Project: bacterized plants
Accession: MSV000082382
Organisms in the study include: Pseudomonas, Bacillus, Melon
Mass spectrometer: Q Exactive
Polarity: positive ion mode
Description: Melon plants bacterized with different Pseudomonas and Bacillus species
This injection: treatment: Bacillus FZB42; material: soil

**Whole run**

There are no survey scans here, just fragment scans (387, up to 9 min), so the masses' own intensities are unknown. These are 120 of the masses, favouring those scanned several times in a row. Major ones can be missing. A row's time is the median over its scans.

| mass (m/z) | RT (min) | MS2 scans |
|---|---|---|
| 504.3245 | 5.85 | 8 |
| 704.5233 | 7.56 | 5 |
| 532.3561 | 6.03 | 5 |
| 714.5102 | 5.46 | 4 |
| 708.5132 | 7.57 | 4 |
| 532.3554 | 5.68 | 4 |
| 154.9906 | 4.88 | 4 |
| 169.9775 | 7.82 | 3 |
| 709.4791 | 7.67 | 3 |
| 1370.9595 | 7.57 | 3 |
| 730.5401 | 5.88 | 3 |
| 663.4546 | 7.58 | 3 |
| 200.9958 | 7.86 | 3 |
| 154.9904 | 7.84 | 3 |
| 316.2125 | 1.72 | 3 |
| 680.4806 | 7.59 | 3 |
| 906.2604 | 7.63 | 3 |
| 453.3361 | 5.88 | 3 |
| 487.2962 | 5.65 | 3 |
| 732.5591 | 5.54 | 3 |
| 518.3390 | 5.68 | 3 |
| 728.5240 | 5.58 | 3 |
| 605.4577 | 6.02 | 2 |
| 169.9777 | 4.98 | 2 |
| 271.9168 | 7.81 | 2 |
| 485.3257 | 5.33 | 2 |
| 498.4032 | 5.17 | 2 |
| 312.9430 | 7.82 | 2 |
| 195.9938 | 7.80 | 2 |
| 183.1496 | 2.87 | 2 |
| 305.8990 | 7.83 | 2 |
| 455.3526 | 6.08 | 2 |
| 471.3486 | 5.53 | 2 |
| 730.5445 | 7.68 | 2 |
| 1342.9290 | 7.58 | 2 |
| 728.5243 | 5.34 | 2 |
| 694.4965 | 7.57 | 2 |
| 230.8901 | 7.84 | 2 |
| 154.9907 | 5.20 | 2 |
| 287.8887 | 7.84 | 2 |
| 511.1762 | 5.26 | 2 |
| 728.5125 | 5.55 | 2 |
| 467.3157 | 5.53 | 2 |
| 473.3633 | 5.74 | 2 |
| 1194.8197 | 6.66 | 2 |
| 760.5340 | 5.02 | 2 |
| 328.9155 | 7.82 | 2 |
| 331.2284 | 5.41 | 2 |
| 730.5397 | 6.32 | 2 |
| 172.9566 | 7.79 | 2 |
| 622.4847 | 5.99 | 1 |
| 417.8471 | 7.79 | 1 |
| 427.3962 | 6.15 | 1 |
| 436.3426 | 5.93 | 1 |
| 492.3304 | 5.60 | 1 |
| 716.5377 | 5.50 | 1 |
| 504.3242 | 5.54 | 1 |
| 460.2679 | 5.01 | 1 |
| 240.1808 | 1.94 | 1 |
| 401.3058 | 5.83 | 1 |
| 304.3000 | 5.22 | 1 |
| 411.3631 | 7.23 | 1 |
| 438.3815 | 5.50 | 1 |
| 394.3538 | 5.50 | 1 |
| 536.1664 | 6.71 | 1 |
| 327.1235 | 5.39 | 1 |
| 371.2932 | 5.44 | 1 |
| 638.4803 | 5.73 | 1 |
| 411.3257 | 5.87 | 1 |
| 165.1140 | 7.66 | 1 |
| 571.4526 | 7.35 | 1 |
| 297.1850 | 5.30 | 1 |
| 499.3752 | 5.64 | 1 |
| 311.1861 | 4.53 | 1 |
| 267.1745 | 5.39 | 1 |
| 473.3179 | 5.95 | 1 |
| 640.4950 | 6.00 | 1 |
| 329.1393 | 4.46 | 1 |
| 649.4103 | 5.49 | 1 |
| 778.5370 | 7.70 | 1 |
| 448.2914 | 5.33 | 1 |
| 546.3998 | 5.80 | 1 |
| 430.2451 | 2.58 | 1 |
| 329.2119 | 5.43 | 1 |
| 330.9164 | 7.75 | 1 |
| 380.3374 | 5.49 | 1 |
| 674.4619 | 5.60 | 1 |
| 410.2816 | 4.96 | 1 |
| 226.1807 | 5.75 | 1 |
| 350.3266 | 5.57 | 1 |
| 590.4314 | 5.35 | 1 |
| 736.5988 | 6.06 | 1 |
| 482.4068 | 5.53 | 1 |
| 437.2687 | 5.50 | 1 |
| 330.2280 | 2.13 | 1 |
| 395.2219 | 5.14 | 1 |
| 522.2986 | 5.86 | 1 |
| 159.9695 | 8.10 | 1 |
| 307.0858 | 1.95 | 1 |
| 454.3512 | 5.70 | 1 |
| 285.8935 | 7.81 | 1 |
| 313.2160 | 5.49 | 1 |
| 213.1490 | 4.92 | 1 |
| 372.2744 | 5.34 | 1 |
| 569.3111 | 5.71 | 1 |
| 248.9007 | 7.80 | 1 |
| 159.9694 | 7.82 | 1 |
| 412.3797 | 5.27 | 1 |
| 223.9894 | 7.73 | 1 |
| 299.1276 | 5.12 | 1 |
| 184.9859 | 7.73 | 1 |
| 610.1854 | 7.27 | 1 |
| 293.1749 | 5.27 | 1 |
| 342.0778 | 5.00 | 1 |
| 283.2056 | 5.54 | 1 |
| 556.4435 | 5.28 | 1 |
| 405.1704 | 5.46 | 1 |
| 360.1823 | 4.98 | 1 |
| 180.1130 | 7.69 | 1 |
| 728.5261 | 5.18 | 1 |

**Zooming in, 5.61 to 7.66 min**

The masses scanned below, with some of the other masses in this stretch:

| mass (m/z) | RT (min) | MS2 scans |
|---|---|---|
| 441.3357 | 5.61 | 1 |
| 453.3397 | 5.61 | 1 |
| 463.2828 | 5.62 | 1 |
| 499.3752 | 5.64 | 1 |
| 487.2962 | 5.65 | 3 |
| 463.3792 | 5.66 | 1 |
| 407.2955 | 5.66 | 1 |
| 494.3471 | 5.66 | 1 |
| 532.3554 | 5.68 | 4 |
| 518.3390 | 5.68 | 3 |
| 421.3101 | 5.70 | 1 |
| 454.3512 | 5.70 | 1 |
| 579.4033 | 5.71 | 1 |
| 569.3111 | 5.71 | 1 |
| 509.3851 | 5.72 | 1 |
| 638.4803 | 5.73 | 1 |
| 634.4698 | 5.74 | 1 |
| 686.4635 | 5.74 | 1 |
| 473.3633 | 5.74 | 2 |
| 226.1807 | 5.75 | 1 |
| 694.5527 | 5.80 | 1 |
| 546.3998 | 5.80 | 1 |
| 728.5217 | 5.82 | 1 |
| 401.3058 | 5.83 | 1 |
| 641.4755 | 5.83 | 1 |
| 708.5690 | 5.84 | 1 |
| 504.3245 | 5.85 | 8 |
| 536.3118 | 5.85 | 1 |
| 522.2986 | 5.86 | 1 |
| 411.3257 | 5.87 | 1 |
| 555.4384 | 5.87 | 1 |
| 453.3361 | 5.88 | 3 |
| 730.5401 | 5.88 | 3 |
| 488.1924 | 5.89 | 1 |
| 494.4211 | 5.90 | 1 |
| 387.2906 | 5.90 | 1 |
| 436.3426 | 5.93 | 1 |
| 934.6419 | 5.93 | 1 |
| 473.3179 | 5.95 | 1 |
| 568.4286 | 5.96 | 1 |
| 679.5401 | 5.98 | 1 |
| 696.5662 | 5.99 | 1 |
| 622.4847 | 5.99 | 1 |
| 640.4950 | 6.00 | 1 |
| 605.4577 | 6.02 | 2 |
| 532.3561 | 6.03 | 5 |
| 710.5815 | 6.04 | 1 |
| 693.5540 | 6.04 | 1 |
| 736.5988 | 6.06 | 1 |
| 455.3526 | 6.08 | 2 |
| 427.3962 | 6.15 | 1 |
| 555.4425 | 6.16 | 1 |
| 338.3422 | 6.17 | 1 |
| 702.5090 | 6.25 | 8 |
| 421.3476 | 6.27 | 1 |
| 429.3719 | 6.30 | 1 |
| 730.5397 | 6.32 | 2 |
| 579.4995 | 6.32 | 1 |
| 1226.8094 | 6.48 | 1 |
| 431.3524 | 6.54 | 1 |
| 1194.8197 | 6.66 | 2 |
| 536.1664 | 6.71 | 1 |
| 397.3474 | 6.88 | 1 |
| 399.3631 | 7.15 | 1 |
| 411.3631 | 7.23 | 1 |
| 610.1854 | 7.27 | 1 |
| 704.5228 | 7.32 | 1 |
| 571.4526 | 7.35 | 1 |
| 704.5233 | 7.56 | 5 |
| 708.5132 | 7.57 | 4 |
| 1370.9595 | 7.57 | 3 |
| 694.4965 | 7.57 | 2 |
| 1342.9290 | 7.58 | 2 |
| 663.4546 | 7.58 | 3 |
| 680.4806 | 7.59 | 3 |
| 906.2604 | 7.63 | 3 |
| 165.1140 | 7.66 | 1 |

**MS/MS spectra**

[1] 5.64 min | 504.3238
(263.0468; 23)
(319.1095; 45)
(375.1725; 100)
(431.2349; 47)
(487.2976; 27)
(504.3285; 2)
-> [M+NH4]+ of C29H43O4P; best candidate, uncertain: CC(C)(C)c1cc2c(c(C(C)(C)C)c1)OP(=O)(O)Oc1c(cc(C(C)(C)C)cc1C(C)(C)C)C2. Estimated probability 0.63.
Ranked candidates for C29H43O4P [M+NH4]+: CC(C)(C)c1cc2c(c(C(C)(C)C)c1)OP(=O)(O)Oc1c(cc(C(C)(C)C)cc1C(C)(C)C)C2: 63%; something else: 37%
Assigned peaks: 504.3285: C29H47NO4P+ precursor; 487.2976: C29H44O4P+ (NH3 lost); 431.2349: C25H36O4P+ (C4H11N lost); 375.1725: C21H28O4P+ (C8H19N lost); 319.1095: C17H20O4P+ (C12H27N lost)

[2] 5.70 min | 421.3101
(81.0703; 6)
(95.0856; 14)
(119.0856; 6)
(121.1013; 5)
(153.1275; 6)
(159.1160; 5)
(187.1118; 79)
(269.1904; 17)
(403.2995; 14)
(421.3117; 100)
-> Ion formula C29H41O2+; adduct and structure open. Estimated probability 0.99. Class: Prenol lipids.
Assigned peaks: 421.3117: C29H41O2+ precursor; 403.2995: C29H39O+ (H2O lost); 269.1904: C19H25O+ (C10H16O lost); 187.1118: C13H15O+; 159.1160: C12H15+; 153.1275: C10H17O+; 121.1013: C9H13+; 119.0856: C9H11+; 95.0856: C7H11+; 81.0703: C6H9+

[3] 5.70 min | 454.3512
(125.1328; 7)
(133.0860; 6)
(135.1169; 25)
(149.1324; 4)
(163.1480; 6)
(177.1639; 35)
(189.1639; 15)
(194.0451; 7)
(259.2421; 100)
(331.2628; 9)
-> Ion C26H48NO5+, likely [M+NH4]+ of C26H44O5; structure open. Estimated probability 0.96. Class: Prenol lipids.
Ranked candidates for C26H44O5 [M+NH4]+: CC(C)C1=CC2CCC3C(C)(C(=O)OCCOCCOCCO)CCCC3(C)C2CC1 (in silico): 12%; something else: 88%
Assigned peaks: 259.2421: C19H31+ (C7H17NO5 lost); 189.1639: C14H21+; 177.1639: C13H21+; 163.1480: C12H19+; 149.1324: C11H17+; 135.1169: C10H15+; 125.1328: C9H17+

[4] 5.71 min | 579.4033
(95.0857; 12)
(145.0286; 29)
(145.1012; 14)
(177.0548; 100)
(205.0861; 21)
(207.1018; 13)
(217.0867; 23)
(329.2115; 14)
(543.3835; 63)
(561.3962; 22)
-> Best ion formula, uncertain: C37H55O5+. Estimated probability 0.59.
Ranked candidates for C37H54O5 [M+H]+: Guanahanolide A, C=C(C)C1CC(O)C2(C)CCCC3C2C1CC(C)C3(C)CCC(C)=CC(O)C1CCC(=O)c2c(OC)cc(OC)cc21: 10%; something else: 90%
Assigned peaks: 561.3962: C37H53O4+ (H2O lost); 543.3835: C37H51O3+ (2 H2O lost); 329.2115: C21H29O3+; 217.0867: C13H13O3+; 207.1018: C12H15O3+; 205.0861: C12H13O3+; 177.0548: C10H9O3+; 145.1012: C11H13+; 145.0286: C9H5O2+; 95.0857: C7H11+

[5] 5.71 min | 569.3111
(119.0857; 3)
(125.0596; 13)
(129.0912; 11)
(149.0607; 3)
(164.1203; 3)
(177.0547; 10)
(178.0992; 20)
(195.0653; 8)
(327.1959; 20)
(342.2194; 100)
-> Tentative formulas, best first: C33H45O8+ 0.18; C26H50O11P+ 0.18. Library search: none.

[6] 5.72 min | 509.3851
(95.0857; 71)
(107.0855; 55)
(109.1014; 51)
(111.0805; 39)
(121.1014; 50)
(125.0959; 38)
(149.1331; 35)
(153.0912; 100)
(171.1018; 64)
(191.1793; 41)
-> Ion formula C30H53O6+; adduct and structure open. Estimated probability 1.00.
Assigned peaks: 191.1793: C14H23+; 171.1018: C9H15O3+; 153.0912: C9H13O2+; 149.1331: C11H17+; 125.0959: C8H13O+; 121.1014: C9H13+; 111.0805: C7H11O+; 109.1014: C8H13+; 107.0855: C8H11+; 95.0857: C7H11+

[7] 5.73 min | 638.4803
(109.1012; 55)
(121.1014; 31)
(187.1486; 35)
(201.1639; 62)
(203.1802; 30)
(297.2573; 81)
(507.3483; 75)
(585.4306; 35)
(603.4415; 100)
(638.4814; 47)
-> Best ion formula, uncertain: C40H64NO5+. Estimated probability 0.69.
Assigned peaks: 638.4814: C40H64NO5+ precursor; 603.4415: C40H59O4+ (H2O + NH3 lost); 585.4306: C40H57O3+ (2 H2O + NH3 lost); 507.3483: C33H47O4+ (C7H17NO lost); 297.2573: C22H33+; 203.1802: C15H23+; 201.1639: C15H21+; 187.1486: C14H19+; 121.1014: C9H13+; 109.1012: C8H13+

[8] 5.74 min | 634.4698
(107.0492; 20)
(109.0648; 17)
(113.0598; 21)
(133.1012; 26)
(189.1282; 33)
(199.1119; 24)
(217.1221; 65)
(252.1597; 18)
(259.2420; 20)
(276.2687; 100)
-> Best ion formula, uncertain: C37H64NO7+. Estimated probability 0.53.
Assigned peaks: 276.2687: C19H34N+; 259.2420: C19H31+; 252.1597: C14H22NO3+; 217.1221: C14H17O2+; 199.1119: C14H15O+; 189.1282: C13H17O+; 133.1012: C10H13+; 113.0598: C6H9O2+; 109.0648: C7H9O+; 107.0492: C7H7O+

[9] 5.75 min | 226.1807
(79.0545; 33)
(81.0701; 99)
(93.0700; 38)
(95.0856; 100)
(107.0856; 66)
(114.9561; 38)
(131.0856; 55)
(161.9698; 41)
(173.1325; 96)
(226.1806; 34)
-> Ion formula C13H24NO2+; adduct and structure open. Estimated probability 1.00.
Assigned peaks: 226.1806: C13H24NO2+ precursor; 173.1325: C13H17+ (2 H2O + NH3 lost); 131.0856: C10H11+; 107.0856: C8H11+ (C5H13NO2 lost); 95.0856: C7H11+ (C6H13NO2 lost); 93.0700: C7H9+ (C6H15NO2 lost); 81.0701: C6H9+ (C7H15NO2 lost); 79.0545: C6H7+ (C7H17NO2 lost)

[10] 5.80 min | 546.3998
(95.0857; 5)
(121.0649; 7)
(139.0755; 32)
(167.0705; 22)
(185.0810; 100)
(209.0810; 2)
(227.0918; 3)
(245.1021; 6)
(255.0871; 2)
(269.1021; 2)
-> Low-mass fragments fit 95.0857 C7H11+. Tentative formulas, best first: C29H56NO8+ 0.34. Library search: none.

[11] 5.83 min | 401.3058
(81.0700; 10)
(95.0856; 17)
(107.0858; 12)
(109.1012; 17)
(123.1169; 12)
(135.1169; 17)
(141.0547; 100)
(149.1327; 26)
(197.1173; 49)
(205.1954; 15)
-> Ion C26H41O3+, likely [M+H]+ of C26H40O3; structure open. Estimated probability 0.85. Class: Prenol lipids.
Assigned peaks: 205.1954: C15H25+ (C11H16O3 lost); 197.1173: C11H17O3+; 149.1327: C11H17+; 141.0547: C7H9O3+; 135.1169: C10H15+; 123.1169: C9H15+; 109.1012: C8H13+; 107.0858: C8H11+; 95.0856: C7H11+; 81.0700: C6H9+

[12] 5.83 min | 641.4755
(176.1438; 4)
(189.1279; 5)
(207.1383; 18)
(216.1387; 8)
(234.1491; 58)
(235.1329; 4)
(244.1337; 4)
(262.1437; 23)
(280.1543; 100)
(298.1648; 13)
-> Best ion formula, uncertain: C35H65N2O8+. Estimated probability 0.68.
Assigned peaks: 298.1648: C15H24NO5+; 280.1543: C15H22NO4+; 262.1437: C15H20NO3+; 244.1337: C15H18NO2+; 235.1329: C14H19O3+; 234.1491: C14H20NO2+; 216.1387: C14H18NO+; 207.1383: C13H19O2+; 189.1279: C13H17O+

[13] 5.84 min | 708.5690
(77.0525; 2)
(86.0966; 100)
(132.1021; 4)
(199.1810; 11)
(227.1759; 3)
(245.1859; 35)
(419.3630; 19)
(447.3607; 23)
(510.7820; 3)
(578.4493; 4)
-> Best ion formula, uncertain: C39H74N5O6+. Another ion of the same compound would help confirm this. Estimated probability 0.59.
Assigned peaks: 447.3607: C27H47N2O3+; 245.1859: C12H25N2O3+; 199.1810: C11H23N2O+; 132.1021: C6H14NO2+; 86.0966: C5H12N+

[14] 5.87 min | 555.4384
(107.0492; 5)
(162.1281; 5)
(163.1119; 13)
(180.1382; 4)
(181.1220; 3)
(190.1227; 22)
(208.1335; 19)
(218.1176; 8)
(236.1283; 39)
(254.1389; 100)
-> Best ion formula, uncertain: C31H59N2O6+. Estimated probability 0.57.
Assigned peaks: 254.1389: C13H20NO4+; 236.1283: C13H18NO3+; 218.1176: C13H16NO2+; 208.1335: C12H18NO2+; 190.1227: C12H16NO+; 180.1382: C11H18NO+; 163.1119: C11H15O+; 162.1281: C11H16N+; 107.0492: C7H7O+

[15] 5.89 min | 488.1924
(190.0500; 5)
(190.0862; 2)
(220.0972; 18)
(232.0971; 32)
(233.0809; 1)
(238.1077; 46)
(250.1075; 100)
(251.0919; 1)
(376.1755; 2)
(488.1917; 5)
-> Best ion formula, uncertain: C25H30NO9+. Estimated probability 0.62.
Assigned peaks: 488.1917: C25H30NO9+ precursor; 250.1075: C13H16NO4+; 238.1077: C12H16NO4+; 232.0971: C13H14NO3+; 220.0972: C12H14NO3+; 190.0500: C10H8NO3+

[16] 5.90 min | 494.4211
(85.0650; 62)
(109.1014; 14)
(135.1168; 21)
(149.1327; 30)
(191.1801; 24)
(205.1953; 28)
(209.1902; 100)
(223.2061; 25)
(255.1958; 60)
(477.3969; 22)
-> Ion formula C30H56NO4+; adduct and structure open. Estimated probability 0.92.
Assigned peaks: 477.3969: C30H53O4+ (NH3 lost); 255.1958: C15H27O3+; 223.2061: C15H27O+; 209.1902: C14H25O+; 205.1953: C15H25+; 191.1801: C14H23+; 149.1327: C11H17+; 135.1168: C10H15+; 109.1014: C8H13+; 85.0650: C5H9O+

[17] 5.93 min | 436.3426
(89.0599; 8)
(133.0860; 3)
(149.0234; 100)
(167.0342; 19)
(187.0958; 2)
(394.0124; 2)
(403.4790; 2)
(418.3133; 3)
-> Ion C26H46NO4+, likely [M+NH4]+ of C26H42O4; structure open. Estimated probability 0.82.
Ranked candidates for C26H42O4 [M+NH4]+: Dinonyl phthalate, CCCCCCCCCOC(=O)c1ccccc1C(=O)OCCCCCCCCC: 10%; dinonan-2-yl benzene-1,3-dicarboxylate, CCCCCCCC(C)OC(=O)c1cccc(C(=O)OC(C)CCCCCCC)c1: 3%; Di(2,6-dimethyl-4-heptyl) phthalate, CC(C)CC(CC(C)C)OC(=O)c1ccccc1C(=O)OC(CC(C)C)CC(C)C: 3%; something else: 84%
Assigned peaks: 167.0342: C8H7O4+; 149.0234: C8H5O3+

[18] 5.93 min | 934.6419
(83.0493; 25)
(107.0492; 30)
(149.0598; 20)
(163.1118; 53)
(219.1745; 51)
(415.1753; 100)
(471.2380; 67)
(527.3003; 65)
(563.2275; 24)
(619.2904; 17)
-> [M+NH4]+ of C56H84O10, probably CC(C)(C)c1cc(CCC(=O)OCC(CO)(COC(=O)CCc2cc(C(C)(C)C)c(O)c(C(C)(C)C)c2)COC(=O)CCc2cc(C(C)(C)C)c(O)c(C(C)(C)C)c2)cc(C(C)(C)C)c1O. Estimated probability 0.75.
Ranked candidates for C56H84O10 [M+NH4]+: CC(C)(C)c1cc(CCC(=O)OCC(CO)(COC(=O)CCc2cc(C(C)(C)C)c(O)c(C(C)(C)C)c2)COC(=O)CCc2cc(C(C)(C)C)c(O)c(C(C)(C)C)c2)cc(C(C)(C)C)c1O: 75%; something else: 25%
Assigned peaks: 527.3003: C31H43O7+; 471.2380: C27H35O7+; 415.1753: C23H27O7+; 219.1745: C15H23O+ (piece *Cc1cc(C(C)(C)C)c(O)c(C(C)(C)C)c1); 163.1118: C11H15O+; 149.0598: C9H9O2+; 107.0492: C7H7O+ hydroxybenzyl; 83.0493: C5H7O+

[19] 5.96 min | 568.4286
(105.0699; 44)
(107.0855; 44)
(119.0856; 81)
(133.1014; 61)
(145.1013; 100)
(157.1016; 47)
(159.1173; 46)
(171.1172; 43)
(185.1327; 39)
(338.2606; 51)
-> Best ion formula, uncertain: C40H55O2+. The selected precursor is its M+1 isotope peak. Estimated probability 0.78.

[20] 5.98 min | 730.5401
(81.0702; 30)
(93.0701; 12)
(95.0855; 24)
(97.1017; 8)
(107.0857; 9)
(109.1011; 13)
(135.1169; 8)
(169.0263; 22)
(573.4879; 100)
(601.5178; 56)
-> Ion C40H77NO8P+, likely [M+NH4]+ of C40H73O8P; structure open. Estimated probability 0.92. Class: Glycerophospholipids.
Ranked candidates for C40H73O8P [M+NH4]+: CCC=CCC=CCC=CCCCCCCCCCC(=O)OC(COC(=O)CCCCCCCCCCCCCCC)COP(=O)(O)OC: 10%; CCC=CCC=CCC=CCCCCCCCC(=O)OC(COC(=O)CCCCCCCCCCCCCCC)COP(=O)(O)OCCC (in silico): 5%; CCC=CCC=CCC=CCCCCCCCC(=O)OC(COC(=O)CCCCCCCCCCCCCCCCC)COP(=O)(O)OC: 4%; something else: 81%
Assigned peaks: 601.5178: C39H69O4+; 573.4879: C37H65O4+; 169.0263: C4H10O5P+; 135.1169: C10H15+; 109.1011: C8H13+; 107.0857: C8H11+; 97.1017: C7H13+; 95.0855: C7H11+; 93.0701: C7H9+; 81.0702: C6H9+

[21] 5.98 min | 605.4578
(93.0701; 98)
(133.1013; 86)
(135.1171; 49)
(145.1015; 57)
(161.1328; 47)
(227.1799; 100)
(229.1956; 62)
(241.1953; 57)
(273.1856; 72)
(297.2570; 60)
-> Best ion formula, uncertain: C40H61O4+. Estimated probability 0.85.
Assigned peaks: 297.2570: C22H33+; 273.1856: C18H25O2+; 241.1953: C18H25+; 229.1956: C17H25+; 227.1799: C17H23+; 161.1328: C12H17+; 145.1015: C11H13+; 135.1171: C10H15+; 133.1013: C10H13+; 93.0701: C7H9+

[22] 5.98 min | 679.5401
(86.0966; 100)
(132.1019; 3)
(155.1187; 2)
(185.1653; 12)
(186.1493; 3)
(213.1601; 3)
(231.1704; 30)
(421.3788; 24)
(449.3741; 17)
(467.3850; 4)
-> Best ion formula, uncertain: C38H71N4O6+. Estimated probability 0.80.
Assigned peaks: 231.1704: C11H23N2O3+; 185.1653: C10H21N2O+; 86.0966: C5H12N+

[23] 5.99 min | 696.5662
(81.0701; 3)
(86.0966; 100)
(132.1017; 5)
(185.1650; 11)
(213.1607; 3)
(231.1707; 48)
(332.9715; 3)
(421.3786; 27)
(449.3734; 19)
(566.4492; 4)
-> Ion C38H74N5O6+, likely [M+NH4]+ of C38H70N4O6; structure open. Estimated probability 0.89.
Assigned peaks: 566.4492: C32H60N3O5+ (C6H14N2O lost); 231.1707: C11H23N2O3+; 185.1650: C10H21N2O+; 132.1017: C6H14NO2+; 86.0966: C5H12N+

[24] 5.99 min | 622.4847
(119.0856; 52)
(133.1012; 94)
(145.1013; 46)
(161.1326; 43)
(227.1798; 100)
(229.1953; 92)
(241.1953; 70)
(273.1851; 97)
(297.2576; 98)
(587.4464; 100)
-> Best ion formula, uncertain: C40H64NO4+. Estimated probability 0.55.
Assigned peaks: 587.4464: C40H59O3+ (H2O + NH3 lost); 297.2576: C22H33+; 273.1851: C18H25O2+; 241.1953: C18H25+; 229.1953: C17H25+; 227.1798: C17H23+; 161.1326: C12H17+; 145.1013: C11H13+; 133.1012: C10H13+; 119.0856: C9H11+

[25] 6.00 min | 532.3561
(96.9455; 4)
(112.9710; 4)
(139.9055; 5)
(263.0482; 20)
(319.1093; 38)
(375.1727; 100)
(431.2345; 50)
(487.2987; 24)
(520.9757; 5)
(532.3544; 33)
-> Losses from the precursor: C2H7N to 487.2987. Tentative formulas, best first: C38H46NO+ 0.11; C33H46N3O3+ 0.09. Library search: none.

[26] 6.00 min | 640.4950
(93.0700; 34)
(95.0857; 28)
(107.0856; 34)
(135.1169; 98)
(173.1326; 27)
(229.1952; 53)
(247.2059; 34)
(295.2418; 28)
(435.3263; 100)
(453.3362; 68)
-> Best ion formula, uncertain: C40H66NO5+. Another ion of the same compound would help confirm this. Estimated probability 0.67.
Assigned peaks: 453.3362: C30H45O3+ (C10H21NO2 lost); 435.3263: C30H43O2+; 295.2418: C22H31+; 247.2059: C17H27O+; 229.1952: C17H25+; 173.1326: C13H17+; 135.1169: C10H15+; 107.0856: C8H11+; 95.0857: C7H11+; 93.0700: C7H9+

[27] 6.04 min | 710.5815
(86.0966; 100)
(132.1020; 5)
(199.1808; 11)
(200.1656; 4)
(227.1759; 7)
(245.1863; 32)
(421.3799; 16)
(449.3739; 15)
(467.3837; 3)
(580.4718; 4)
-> Best ion formula, uncertain: C39H76N5O6+. Estimated probability 0.62.
Ranked candidates for C39H72N4O6 [M+NH4]+: CCCCCCCCCCCCC1CC(=O)NC(CC(C)C)C(=O)NC(CC(C)C)C(=O)NC(CC(C)C)C(=O)NC(CC(C)C)C(=O)O1 (in silico): 10%; something else: 90%
Assigned peaks: 421.3799: C26H49N2O2+; 245.1863: C12H25N2O3+; 227.1759: C12H23N2O2+; 200.1656: C11H22NO2+; 199.1808: C11H23N2O+; 132.1020: C6H14NO2+; 86.0966: C5H12N+

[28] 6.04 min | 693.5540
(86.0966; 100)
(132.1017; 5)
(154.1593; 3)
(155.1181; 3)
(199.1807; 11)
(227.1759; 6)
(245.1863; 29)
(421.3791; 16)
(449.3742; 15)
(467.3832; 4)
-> Ion C39H73N4O6+, likely [M+H]+ of C39H72N4O6; structure open. Estimated probability 0.94. Class: Peptidomimetics.
Assigned peaks: 245.1863: C12H25N2O3+; 227.1759: C12H23N2O2+; 199.1807: C11H23N2O+; 132.1017: C6H14NO2+; 86.0966: C5H12N+

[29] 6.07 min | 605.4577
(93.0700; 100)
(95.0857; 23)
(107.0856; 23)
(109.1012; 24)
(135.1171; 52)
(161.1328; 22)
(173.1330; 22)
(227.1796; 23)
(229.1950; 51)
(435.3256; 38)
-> Best ion formula, uncertain: C40H61O4+. Estimated probability 0.64.
Assigned peaks: 435.3256: C30H43O2+ (C10H18O2 lost); 229.1950: C17H25+; 227.1796: C17H23+; 173.1330: C13H17+; 161.1328: C12H17+; 135.1171: C10H15+; 109.1012: C8H13+; 107.0856: C8H11+; 95.0857: C7H11+; 93.0700: C7H9+

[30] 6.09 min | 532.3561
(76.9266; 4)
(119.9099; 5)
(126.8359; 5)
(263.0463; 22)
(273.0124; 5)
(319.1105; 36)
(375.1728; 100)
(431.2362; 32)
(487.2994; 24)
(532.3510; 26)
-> Losses from the precursor: C2H7N to 487.2994. Tentative formulas, best first: C31H51NO4P+ 0.70. Top candidate: [M+H]+ of C31H50NO4P. If C31H51NO4P+: assigned ions: 487.2994 C29H44O4P+, 431.2362 C25H36O4P+, 375.1728 C21H28O4P+, 319.1105 C17H20O4P+, 263.0463 C13H12O4P+. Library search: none.

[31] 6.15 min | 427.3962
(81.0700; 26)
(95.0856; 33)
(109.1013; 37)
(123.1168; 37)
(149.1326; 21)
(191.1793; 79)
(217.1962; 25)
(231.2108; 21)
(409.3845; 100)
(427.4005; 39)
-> Ion C30H51O+, likely [M+H]+ of C30H50O; structure open. Estimated probability 0.97.
Assigned peaks: 409.3845: C30H49+ (H2O lost); 231.2108: C17H27+ (C13H24O lost); 217.1962: C16H25+; 191.1793: C14H23+; 149.1326: C11H17+; 123.1168: C9H15+; 109.1013: C8H13+; 95.0856: C7H11+; 81.0700: C6H9+

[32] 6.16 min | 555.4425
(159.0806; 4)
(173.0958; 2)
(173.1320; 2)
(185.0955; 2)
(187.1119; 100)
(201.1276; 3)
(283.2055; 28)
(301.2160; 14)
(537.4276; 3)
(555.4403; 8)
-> Best ion formula, uncertain: C36H59O4+. Estimated probability 0.75.
Assigned peaks: 555.4403: C36H59O4+ precursor; 301.2160: C20H29O2+; 283.2055: C20H27O+; 187.1119: C13H15O+; 159.0806: C11H11O+

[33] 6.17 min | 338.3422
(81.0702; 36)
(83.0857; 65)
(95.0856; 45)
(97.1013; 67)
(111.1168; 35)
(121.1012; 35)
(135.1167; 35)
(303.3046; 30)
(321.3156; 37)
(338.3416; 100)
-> Ion C22H44NO+, likely [M+H]+ of C22H43NO; structure open. Estimated probability 0.98.
Assigned peaks: 338.3416: C22H44NO+ precursor; 321.3156: C22H41O+ (NH3 lost); 303.3046: C22H39+ (H2O + NH3 lost); 135.1167: C10H15+; 121.1012: C9H13+; 111.1168: C8H15+; 97.1013: C7H13+; 95.0856: C7H11+; 83.0857: C6H11+; 81.0702: C6H9+

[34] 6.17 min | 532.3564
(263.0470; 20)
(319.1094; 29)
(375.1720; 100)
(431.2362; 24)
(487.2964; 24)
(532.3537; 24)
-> Losses from the precursor: C2H7N to 487.2964. Tentative formulas, best first: C31H51NO4P+ 0.15. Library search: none.

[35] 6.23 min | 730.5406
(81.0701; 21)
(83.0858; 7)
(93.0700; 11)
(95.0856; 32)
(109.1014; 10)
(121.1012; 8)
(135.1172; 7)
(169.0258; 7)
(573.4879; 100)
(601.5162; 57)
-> Best ion formula, uncertain: C40H77NO8P+. Estimated probability 0.55.
Assigned peaks: 573.4879: C37H65O4+; 169.0258: C4H10O5P+; 135.1172: C10H15+; 121.1012: C9H13+; 109.1014: C8H13+; 95.0856: C7H11+; 93.0700: C7H9+; 83.0858: C6H11+; 81.0701: C6H9+

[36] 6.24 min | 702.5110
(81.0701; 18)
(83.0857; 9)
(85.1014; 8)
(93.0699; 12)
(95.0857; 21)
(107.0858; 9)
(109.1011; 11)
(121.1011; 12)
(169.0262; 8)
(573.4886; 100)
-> [M+NH4]+ of C38H69O8P; a weak lead is CCC=CCC=CCC=CCCCCCCCC(=O)OC(COC(=O)CCCCCCCCCCCCCCC)COP(=O)(O)OC or something close to it. Estimated probability 0.62. Class: Glycerophospholipids.
Assigned peaks: 573.4886: C37H65O4+; 169.0262: C4H10O5P+; 121.1011: C9H13+; 109.1011: C8H13+; 107.0858: C8H11+; 95.0857: C7H11+; 93.0699: C7H9+; 85.1014: C6H13+; 83.0857: C6H11+; 81.0701: C6H9+

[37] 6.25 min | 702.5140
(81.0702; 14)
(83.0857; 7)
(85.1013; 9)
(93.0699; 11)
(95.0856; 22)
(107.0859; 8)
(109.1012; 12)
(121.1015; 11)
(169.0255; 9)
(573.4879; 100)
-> [M+NH4]+ of C38H69O8P; a weak lead is CCC=CCC=CCC=CCCCCCCCC(=O)OC(COC(=O)CCCCCCCCCCCCCCC)COP(=O)(O)OC or something close to it. Estimated probability 0.61.
Assigned peaks: 573.4879: C37H65O4+; 169.0255: C4H10O5P+; 121.1015: C9H13+; 109.1012: C8H13+; 107.0859: C8H11+; 95.0856: C7H11+; 93.0699: C7H9+; 85.1013: C6H13+; 83.0857: C6H11+; 81.0702: C6H9+

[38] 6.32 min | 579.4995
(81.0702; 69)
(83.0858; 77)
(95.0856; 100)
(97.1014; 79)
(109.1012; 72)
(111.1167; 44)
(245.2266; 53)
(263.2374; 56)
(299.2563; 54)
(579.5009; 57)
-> Ion formula C36H67O5+; adduct and structure open. Another ion of the same compound would help confirm this. Estimated probability 0.91.
Assigned peaks: 579.5009: C36H67O5+ precursor; 299.2563: C18H35O3+; 263.2374: C18H31O+; 245.2266: C18H29+; 111.1167: C8H15+; 109.1012: C8H13+; 97.1014: C7H13+; 95.0856: C7H11+; 83.0858: C6H11+; 81.0702: C6H9+

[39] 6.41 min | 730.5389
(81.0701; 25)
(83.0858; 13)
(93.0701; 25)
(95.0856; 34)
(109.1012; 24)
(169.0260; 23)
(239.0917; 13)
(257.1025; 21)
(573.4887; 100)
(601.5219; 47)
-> Best ion formula, uncertain: C40H77NO8P+. Estimated probability 0.55.
Assigned peaks: 601.5219: C39H69O4+; 573.4887: C37H65O4+; 239.0917: C12H15O5+; 169.0260: C4H10O5P+; 109.1012: C8H13+; 95.0856: C7H11+; 93.0701: C7H9+; 83.0858: C6H11+; 81.0701: C6H9+

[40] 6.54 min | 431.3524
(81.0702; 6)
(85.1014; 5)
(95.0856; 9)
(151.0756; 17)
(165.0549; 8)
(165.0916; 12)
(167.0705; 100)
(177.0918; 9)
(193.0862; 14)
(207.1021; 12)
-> Ion C28H47O3+, likely [M+H]+ of C28H46O3; structure open. Estimated probability 0.74.
Ranked candidates for C28H46O3 [M+H]+: CC(=CCC1=C(O)C(C)=C(C)C(=O)C1=O)CCCC(C)CCCC(C)CCCC(C)C: 25%; CC1=C(C)C2=C(CCC(C)(CCCC(C)CCCC(C)CCCC(C)C)O2)C(=O)C1=O: 19%; 2-hexadecyl-2,7,8-trimethyl-3,4-dihydrochromene-5,6-dione, CCCCCCCCCCCCCCCCC1(C)CCC2=C(O1)C(C)=C(C)C(=O)C2=O: 3%; something else: 53%
Assigned peaks: 207.1021: C12H15O3+; 193.0862: C11H13O3+; 177.0918: C11H13O2+; 167.0705: C9H11O3+; 165.0916: C10H13O2+; 165.0549: C9H9O3+; 151.0756: C9H11O2+; 95.0856: C7H11+; 85.1014: C6H13+; 81.0702: C6H9+

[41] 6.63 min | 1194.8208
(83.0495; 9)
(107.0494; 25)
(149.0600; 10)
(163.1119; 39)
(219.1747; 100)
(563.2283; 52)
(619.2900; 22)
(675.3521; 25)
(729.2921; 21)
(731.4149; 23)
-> [M+NH4]+ of C73H108O12, probably Antioxidant 1010, CC(C)(C)c1cc(CCC(=O)OCC(COC(=O)CCc2cc(C(C)(C)C)c(O)c(C(C)(C)C)c2)(COC(=O)CCc2cc(C(C)(C)C)c(O)c(C(C)(C)C)c2)COC(=O)CCc2cc(C(C)(C)C)c(O)c(C(C)(C)C)c2)cc(C(C)(C)C)c1O. Estimated probability 0.85.
Ranked candidates for C73H108O12 [M+NH4]+: Antioxidant 1010, CC(C)(C)c1cc(CCC(=O)OCC(COC(=O)CCc2cc(C(C)(C)C)c(O)c(C(C)(C)C)c2)(COC(=O)CCc2cc(C(C)(C)C)c(O)c(C(C)(C)C)c2)COC(=O)CCc2cc(C(C)(C)C)c(O)c(C(C)(C)C)c2)cc(C(C)(C)C)c1O: 85%; something else: 15%
Assigned peaks: 731.4149: C44H59O9+; 729.2921: C41H45O12+; 675.3521: C40H51O9+; 219.1747: C15H23O+ (piece *Cc1cc(C(C)(C)C)c(O)c(C(C)(C)C)c1); 163.1119: C11H15O+; 149.0600: C9H9O2+; 107.0494: C7H7O+ hydroxybenzyl; 83.0495: C5H7O+

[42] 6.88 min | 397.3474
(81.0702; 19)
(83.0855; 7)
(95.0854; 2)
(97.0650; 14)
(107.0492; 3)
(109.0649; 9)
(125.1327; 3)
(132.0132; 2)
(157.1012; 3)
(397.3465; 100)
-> Ion C28H45O+, likely [M+H]+ of C28H44O; structure open. Estimated probability 0.93. Class: Steroids and steroid derivatives.
Ranked candidates for C28H44O [M+H]+: CC(C)C(C)C=CC(C)C1CCC2C3CCC4=CC(=O)CCC4(C)C3CCC12C: 45%; CCC(C=CCC1CCC2C3CCC4=CC(=O)CCC4(C)C3CCC12C)C(C)C: 7%; CC(C)=CCCC(C)(C)C1CCC2C3CCC4=CC(=O)CCC4(C)C3CCC21C: 4%; something else: 44%
Assigned peaks: 397.3465: C28H45O+ precursor; 157.1012: C12H13+; 125.1327: C9H17+; 109.0649: C7H9O+; 107.0492: C7H7O+; 97.0650: C6H9O+; 95.0854: C7H11+; 83.0855: C6H11+; 81.0702: C6H9+

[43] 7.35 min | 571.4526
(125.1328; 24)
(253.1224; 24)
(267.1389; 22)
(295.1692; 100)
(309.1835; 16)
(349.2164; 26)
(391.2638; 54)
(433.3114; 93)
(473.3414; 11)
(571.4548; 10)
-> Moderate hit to Podototarin, CC(C)c1c(O)c(-c2cc3c(c(C(C)C)c2O)CCC2C(C)(C)CCCC32C)cc2c1CCC1C(C)(C)CCCC21C; C40H58O2 as [M+H]+. The formula is firmer than the structure. Compound class: Lipids and lipid-like molecules > Prenol lipids.
Assigned peaks: 571.4548: C40H59O2+ precursor; 473.3414: C33H45O2+ (C7H14 lost); 433.3114: C30H41O2+ (C10H18 lost); 391.2638: C27H35O2+ (C13H24 lost); 349.2164: C24H29O2+; 309.1835: C21H25O2+; 295.1692: C20H23O2+; 267.1389: C18H19O2+; 253.1224: C17H17O2+; 125.1328: C9H17+

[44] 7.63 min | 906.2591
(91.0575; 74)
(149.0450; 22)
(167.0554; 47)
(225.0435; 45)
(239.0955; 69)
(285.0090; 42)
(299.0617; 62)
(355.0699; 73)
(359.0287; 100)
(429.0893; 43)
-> Reads as siloxane background ion. Estimated probability 0.95.

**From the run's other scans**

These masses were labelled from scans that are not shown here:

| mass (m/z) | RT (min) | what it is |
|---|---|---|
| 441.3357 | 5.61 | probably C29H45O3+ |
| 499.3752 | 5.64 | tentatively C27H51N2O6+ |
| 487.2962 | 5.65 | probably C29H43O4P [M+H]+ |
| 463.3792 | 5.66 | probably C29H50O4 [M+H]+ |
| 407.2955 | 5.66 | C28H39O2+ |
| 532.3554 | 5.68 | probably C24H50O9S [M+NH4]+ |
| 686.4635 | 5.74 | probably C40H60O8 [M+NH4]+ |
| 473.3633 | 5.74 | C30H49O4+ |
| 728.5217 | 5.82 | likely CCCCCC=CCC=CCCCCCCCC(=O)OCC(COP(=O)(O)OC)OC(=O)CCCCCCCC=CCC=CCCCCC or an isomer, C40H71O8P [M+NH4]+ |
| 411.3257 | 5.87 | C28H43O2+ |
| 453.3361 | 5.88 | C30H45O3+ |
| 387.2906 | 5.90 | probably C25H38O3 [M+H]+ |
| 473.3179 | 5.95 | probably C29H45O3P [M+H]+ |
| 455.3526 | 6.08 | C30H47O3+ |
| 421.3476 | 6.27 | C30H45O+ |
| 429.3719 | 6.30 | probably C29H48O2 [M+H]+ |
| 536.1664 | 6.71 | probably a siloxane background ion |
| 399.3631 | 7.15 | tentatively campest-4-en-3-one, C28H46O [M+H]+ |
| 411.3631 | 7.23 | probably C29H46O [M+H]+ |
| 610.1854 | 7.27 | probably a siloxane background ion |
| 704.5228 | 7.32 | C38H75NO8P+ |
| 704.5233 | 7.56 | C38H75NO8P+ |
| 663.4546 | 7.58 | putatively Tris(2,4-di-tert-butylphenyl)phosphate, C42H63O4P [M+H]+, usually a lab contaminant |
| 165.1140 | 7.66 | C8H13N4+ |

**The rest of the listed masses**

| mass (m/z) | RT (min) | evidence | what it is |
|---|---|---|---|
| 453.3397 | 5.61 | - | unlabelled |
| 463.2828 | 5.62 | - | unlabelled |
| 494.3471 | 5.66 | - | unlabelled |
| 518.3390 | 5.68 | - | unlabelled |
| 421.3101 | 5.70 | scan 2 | C29H41O2+ |
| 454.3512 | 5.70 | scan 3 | probably C26H44O5 [M+NH4]+ |
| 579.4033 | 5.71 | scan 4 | tentatively C37H55O5+ |
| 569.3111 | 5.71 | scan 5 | unlabelled |
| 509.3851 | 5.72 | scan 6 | C30H53O6+ |
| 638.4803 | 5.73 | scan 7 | tentatively C40H64NO5+ |
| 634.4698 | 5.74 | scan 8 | tentatively C37H64NO7+ |
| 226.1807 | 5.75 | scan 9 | C13H24NO2+ |
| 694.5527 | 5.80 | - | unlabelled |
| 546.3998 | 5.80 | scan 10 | unlabelled |
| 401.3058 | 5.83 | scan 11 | probably C26H40O3 [M+H]+ |
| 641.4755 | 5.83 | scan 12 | tentatively C35H65N2O8+ |
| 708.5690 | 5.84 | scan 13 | tentatively C39H74N5O6+ |
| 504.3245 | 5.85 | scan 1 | tentatively CC(C)(C)c1cc2c(c(C(C)(C)C)c1)OP(=O)(O)Oc1c(cc(C(C)(C)C)cc1C(C)(C)C)C2, C29H43O4P [M+NH4]+, usually a lab contaminant |
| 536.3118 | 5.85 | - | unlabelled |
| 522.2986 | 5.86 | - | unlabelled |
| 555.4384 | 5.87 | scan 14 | tentatively C31H59N2O6+ |
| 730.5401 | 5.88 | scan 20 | probably C40H73O8P [M+NH4]+ |
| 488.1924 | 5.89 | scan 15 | tentatively C25H30NO9+ |
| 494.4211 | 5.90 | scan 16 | C30H56NO4+ |
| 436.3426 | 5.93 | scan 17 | probably C26H42O4 [M+NH4]+ |
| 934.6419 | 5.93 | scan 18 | likely CC(C)(C)c1cc(CCC(=O)OCC(CO)(COC(=O)CCc2cc(C(C)(C)C)c(O)c(C(C)(C)C)c2)COC(=O)CCc2cc(C(C)(C)C)c(O)c(C(C)(C)C)c2)cc(C(C)(C)C)c1O, C56H84O10 [M+NH4]+, usually a lab contaminant |
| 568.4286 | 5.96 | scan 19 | perhaps an isotope peak of C40H55O2+ |
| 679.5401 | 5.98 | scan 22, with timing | probably [M+H]+ of the molecule that gives 696.5662 (C38H70N4O6) |
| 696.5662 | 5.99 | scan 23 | probably C38H70N4O6 [M+NH4]+ |
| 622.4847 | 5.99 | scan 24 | tentatively C40H64NO4+ |
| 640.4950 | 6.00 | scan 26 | tentatively C40H66NO5+ |
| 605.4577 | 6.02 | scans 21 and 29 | tentatively C40H61O4+ |
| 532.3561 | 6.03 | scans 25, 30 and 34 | unlabelled |
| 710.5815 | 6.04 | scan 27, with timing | probably [M+NH4]+ of the molecule that gives 693.5540 (C39H72N4O6) |
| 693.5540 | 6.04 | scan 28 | probably C39H72N4O6 [M+H]+ |
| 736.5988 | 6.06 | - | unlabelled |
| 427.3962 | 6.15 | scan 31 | probably C30H50O [M+H]+ |
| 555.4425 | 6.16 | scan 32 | tentatively C36H59O4+ |
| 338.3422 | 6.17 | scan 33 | probably C22H43NO [M+H]+ |
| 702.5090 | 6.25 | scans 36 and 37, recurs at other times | tentatively CCC=CCC=CCC=CCCCCCCCC(=O)OC(COC(=O)CCCCCCCCCCCCCCC)COP(=O)(O)OC or an isomer, C38H69O8P [M+NH4]+ (perhaps background, or a peak's tail) |
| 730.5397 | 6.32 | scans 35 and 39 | tentatively C40H77NO8P+ |
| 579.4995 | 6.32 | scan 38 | probably C36H67O5+ |
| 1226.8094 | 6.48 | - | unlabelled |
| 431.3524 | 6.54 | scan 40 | probably C28H46O3 [M+H]+ |
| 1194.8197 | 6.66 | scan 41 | likely Antioxidant 1010, C73H108O12 [M+NH4]+, usually a lab contaminant |
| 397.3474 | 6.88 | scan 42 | probably C28H44O [M+H]+ |
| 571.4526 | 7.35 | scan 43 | tentatively Podototarin or an isomer, C40H58O2 [M+H]+ |
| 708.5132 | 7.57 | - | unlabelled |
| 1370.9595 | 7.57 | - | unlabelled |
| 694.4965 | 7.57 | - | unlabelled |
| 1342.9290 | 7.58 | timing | probably [2M+NH4]+ of the molecule that gives 663.4546 (putatively Tris(2,4-di-tert-butylphenyl)phosphate), usually a lab contaminant |
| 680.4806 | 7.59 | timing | probably [M+NH4]+ of the molecule that gives 663.4546 (putatively Tris(2,4-di-tert-butylphenyl)phosphate), usually a lab contaminant |
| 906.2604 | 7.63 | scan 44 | probably a siloxane background ion |

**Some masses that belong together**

- At 5.99 min, 2 masses probably come from one molecule, C38H70N4O6: 696.5662 [M+NH4]+ and 679.5401 [M+H]+.
- At 6.04 min, 2 masses probably come from one molecule, C39H72N4O6: 693.5540 [M+H]+ and 710.5815 [M+NH4]+.
- At 7.58 min, 3 masses probably come from one molecule, putatively Tris(2,4-di-tert-butylphenyl)phosphate (C42H63O4P), usually a lab contaminant: 663.4546 [M+H]+, 680.4806 [M+NH4]+ and 1342.9290 [2M+NH4]+.